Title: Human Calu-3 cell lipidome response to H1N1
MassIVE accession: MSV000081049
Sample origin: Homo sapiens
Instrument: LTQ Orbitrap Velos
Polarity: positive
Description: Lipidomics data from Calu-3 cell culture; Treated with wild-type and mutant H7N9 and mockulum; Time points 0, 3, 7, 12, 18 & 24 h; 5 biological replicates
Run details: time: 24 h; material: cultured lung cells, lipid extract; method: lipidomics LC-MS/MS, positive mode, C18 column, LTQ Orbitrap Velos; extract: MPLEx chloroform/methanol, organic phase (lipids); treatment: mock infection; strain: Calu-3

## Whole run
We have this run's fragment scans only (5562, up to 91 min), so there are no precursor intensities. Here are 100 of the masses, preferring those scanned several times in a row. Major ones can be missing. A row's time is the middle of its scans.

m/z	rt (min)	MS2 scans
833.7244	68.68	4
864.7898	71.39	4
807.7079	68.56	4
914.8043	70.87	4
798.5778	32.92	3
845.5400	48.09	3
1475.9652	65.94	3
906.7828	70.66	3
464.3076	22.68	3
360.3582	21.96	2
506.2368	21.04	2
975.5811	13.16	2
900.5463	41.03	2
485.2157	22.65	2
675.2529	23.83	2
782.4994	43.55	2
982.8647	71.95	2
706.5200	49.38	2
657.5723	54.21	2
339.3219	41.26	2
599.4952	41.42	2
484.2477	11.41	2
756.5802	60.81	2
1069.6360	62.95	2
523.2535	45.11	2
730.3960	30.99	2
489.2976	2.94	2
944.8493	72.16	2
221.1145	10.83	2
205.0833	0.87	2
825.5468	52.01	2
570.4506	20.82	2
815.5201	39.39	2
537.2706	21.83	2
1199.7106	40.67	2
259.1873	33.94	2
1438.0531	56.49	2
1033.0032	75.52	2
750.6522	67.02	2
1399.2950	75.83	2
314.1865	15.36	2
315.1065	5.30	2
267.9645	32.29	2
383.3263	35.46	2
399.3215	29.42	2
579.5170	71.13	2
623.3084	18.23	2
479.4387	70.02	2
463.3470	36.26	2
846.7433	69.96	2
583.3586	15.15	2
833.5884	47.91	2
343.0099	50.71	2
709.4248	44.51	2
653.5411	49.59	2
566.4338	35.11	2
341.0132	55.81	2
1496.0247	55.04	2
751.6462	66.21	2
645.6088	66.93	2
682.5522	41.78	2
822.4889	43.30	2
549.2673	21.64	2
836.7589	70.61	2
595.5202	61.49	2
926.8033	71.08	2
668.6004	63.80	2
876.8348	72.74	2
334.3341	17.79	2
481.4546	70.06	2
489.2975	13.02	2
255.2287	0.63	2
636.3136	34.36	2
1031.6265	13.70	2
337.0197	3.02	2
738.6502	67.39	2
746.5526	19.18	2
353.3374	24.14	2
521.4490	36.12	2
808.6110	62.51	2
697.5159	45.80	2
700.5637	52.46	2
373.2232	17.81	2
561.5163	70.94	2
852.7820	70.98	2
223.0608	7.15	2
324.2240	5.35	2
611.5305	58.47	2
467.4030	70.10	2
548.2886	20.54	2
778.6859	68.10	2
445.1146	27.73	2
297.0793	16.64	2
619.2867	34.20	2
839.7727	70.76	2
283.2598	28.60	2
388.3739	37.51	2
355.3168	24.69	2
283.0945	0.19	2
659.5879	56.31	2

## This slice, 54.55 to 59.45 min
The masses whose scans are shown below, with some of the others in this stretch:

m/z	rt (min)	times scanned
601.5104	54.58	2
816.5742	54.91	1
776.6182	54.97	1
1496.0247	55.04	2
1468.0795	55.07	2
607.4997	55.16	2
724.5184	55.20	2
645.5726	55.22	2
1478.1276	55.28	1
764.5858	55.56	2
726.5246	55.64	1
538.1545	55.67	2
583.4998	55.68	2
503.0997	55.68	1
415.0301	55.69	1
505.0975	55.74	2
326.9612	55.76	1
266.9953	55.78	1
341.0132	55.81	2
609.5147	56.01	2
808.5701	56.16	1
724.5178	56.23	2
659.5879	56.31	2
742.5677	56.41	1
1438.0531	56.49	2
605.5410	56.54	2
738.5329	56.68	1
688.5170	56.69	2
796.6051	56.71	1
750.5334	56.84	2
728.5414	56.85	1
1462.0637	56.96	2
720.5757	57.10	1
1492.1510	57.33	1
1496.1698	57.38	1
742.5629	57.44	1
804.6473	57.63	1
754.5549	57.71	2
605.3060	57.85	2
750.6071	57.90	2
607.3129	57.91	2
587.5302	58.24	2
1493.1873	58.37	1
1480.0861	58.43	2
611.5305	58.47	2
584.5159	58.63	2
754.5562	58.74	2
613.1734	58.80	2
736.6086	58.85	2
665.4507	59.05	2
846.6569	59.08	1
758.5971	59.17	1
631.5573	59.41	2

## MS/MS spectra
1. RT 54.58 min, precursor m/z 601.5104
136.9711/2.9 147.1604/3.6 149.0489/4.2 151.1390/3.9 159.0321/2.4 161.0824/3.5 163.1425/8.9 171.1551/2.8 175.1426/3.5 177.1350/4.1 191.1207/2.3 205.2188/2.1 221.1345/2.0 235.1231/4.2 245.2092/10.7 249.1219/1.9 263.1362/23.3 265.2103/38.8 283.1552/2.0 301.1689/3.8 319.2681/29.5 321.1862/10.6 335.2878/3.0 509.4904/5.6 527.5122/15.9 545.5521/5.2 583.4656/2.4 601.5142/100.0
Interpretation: Neutral losses: C2H2O3 to 527.5122. Low-mass fragments fit 147.1604 C6H19N4+.

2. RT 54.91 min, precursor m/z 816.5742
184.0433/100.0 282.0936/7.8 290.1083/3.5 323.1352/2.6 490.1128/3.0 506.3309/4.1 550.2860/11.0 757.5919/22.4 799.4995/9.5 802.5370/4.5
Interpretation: Best ion formula, uncertain: C44H83NO10P+. A better scan would help confirm this.

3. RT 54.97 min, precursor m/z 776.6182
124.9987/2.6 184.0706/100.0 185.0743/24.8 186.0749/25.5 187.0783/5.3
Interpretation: Best ion formula, uncertain: C43H87NO8P+. A better scan would help confirm this.

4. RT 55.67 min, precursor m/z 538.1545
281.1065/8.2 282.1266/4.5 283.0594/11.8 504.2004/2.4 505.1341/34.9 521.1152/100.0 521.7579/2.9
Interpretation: Candidate ion formulas, none certain: C28H28NO8S+, score 0.11.

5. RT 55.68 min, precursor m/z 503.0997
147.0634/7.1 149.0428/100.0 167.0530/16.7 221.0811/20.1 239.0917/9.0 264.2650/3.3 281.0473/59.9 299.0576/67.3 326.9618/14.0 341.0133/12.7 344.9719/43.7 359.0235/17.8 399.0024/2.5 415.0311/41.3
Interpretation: Reads as siloxane background ion.

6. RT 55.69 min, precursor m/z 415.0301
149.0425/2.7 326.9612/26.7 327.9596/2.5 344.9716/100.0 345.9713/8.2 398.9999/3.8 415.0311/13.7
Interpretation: Reads as inorganic or metal-containing ion.

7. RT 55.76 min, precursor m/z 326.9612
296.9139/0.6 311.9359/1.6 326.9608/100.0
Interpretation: Reads as inorganic or metal-containing ion. A better scan would help confirm this.

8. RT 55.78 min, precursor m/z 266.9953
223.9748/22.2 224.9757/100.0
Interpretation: Reads as inorganic or metal-containing ion. A better scan would help confirm this.

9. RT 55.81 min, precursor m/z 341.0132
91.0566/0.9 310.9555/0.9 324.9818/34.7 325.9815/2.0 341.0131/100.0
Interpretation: Candidate ion formulas, none certain: C13H14BrN2O4+, score 0.09.

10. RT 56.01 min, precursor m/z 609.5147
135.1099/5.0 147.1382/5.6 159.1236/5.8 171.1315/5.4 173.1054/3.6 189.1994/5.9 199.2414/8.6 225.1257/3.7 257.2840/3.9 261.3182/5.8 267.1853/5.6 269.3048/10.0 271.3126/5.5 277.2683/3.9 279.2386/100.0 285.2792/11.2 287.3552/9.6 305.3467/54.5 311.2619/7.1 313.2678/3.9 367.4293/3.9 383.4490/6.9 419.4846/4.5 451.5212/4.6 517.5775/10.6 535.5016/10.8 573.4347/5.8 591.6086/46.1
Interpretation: Low-mass fragments fit 159.1236 C6H15N4O+, 147.1382 C8H19O2+.

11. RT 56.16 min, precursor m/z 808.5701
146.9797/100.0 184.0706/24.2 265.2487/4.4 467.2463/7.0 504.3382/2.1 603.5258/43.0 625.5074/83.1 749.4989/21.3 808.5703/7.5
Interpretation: Best ion formula, uncertain: C42H83NO11P+. This spectrum alone may not be enough to confirm it.
Ranked candidates for C42H82NO11P [M+H]+:
- CCCCCCCCCCCCCCCC(=O)OCC(COP(=O)([O-])OCC[N+](C)(C)C)OC(=O)CCCCCCCC1OOC(CCCCCCCC)O1 (0.18)
- none of these (0.82)
Fragment ions:
- m/z 146.9797 C3HNO6+•
- m/z 749.4989 C39H74O11P+ (loss of C3H9N)
- m/z 808.5703 C42H83NO11P+ (precursor)

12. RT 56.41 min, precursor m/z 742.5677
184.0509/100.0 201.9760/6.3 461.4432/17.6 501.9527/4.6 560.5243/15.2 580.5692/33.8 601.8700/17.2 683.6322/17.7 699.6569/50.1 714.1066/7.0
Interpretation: Best ion formula, uncertain: C40H82NNaO7P+. A better scan would help confirm this.

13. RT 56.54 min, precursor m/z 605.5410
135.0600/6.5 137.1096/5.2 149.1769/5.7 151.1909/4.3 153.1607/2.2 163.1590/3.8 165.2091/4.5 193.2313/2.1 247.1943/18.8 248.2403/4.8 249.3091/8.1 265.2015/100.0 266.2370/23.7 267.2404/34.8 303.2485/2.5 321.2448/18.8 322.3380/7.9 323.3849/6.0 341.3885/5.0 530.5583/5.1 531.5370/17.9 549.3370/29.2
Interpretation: Best ion formula, uncertain: C39H71O4+. What was isolated is the M+2 isotope of that ion.

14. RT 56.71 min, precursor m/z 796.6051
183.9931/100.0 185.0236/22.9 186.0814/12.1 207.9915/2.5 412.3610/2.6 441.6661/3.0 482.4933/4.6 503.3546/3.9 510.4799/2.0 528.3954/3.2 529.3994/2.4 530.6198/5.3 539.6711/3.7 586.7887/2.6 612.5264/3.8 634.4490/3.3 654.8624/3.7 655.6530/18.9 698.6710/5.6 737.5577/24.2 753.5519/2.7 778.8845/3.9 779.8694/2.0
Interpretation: Best ion formula, uncertain: C42H87NO10P+.

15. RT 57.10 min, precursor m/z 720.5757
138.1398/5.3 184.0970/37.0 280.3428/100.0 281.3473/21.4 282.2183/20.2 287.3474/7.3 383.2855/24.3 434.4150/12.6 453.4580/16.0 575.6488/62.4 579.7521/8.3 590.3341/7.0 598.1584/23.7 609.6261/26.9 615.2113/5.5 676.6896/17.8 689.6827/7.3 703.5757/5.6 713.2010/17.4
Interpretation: Best ion formula, uncertain: C43H78NO7+. A better scan would help confirm this. Much of the strong signal is not assigned to this ion.

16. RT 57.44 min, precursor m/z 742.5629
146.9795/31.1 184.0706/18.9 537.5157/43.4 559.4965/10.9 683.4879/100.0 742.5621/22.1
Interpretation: Best ion formula, uncertain: C43H77NNaO7+. Another ion of the same compound would help confirm this.
Fragment ions:
- m/z 146.9795 C3HNO6+•
- m/z 683.4879 C40H68NaO7+ (loss of C3H9N)
- m/z 742.5621 C43H77NNaO7+ (precursor)

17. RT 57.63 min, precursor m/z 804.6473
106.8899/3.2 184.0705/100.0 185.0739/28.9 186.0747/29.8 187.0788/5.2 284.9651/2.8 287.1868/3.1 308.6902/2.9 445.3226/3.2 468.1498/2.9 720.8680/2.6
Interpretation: Composition C45H91NO8P+; not identified further.

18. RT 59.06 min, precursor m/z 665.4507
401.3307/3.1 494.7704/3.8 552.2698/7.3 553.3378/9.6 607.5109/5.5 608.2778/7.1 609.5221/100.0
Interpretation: Best ion formula, uncertain: C42H64O4P+. What was isolated is the M+2 isotope of that ion.

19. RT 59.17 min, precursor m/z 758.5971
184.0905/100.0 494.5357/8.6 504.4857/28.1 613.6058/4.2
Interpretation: Composition C43H83NO7P+; not identified further. What was isolated is the M+2 isotope of that ion.

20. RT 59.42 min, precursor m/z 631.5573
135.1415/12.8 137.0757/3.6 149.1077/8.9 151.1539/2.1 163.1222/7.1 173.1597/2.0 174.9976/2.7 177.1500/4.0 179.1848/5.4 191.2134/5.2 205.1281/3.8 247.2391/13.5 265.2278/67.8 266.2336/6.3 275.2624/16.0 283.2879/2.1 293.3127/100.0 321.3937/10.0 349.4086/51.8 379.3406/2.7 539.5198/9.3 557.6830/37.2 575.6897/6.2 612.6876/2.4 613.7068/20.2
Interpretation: Low-mass fragments fit 163.1222 C10H15N2+, 149.1077 C9H13N2+.

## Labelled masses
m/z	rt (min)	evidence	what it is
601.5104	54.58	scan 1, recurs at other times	unlabelled (perhaps background, or a peak's tail)
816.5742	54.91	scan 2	tentatively C44H83NO10P+
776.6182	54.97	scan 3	tentatively C43H87NO8P+
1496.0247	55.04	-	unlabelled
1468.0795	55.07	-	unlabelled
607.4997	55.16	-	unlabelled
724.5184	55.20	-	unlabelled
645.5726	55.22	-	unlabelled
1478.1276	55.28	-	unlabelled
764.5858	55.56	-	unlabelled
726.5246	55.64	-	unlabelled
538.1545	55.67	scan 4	unlabelled
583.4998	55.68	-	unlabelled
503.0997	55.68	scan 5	probably a siloxane background ion
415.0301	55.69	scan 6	probably an inorganic or metal-containing ion
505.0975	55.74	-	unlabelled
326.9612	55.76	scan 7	probably an inorganic or metal-containing ion
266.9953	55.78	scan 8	probably an inorganic or metal-containing ion
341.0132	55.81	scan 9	unlabelled
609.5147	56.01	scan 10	unlabelled
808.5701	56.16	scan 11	tentatively C42H83NO11P+
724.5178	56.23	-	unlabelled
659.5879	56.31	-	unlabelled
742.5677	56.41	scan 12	tentatively C40H82NNaO7P+
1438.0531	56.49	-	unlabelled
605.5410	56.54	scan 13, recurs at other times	perhaps an isotope peak of C39H71O4+ (perhaps background, or a peak's tail)
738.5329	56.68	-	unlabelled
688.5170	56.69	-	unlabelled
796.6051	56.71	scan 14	tentatively C42H87NO10P+
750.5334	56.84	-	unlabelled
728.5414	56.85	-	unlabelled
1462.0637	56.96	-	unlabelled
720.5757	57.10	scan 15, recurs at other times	tentatively C43H78NO7+ (the spectrum may be mixed) (perhaps background, or a peak's tail)
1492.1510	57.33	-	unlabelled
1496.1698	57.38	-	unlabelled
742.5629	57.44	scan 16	tentatively C43H77NNaO7+
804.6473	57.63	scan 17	probably C45H91NO8P+
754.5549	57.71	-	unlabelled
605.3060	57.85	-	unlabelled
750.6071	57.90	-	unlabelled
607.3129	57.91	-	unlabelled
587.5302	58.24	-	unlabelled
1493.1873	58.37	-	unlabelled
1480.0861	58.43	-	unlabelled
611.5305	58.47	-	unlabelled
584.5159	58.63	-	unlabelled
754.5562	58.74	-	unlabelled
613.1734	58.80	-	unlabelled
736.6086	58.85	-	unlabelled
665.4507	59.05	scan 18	perhaps an isotope peak of C42H64O4P+
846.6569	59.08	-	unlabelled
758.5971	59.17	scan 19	perhaps an isotope peak of C43H83NO7P+
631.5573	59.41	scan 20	unlabelled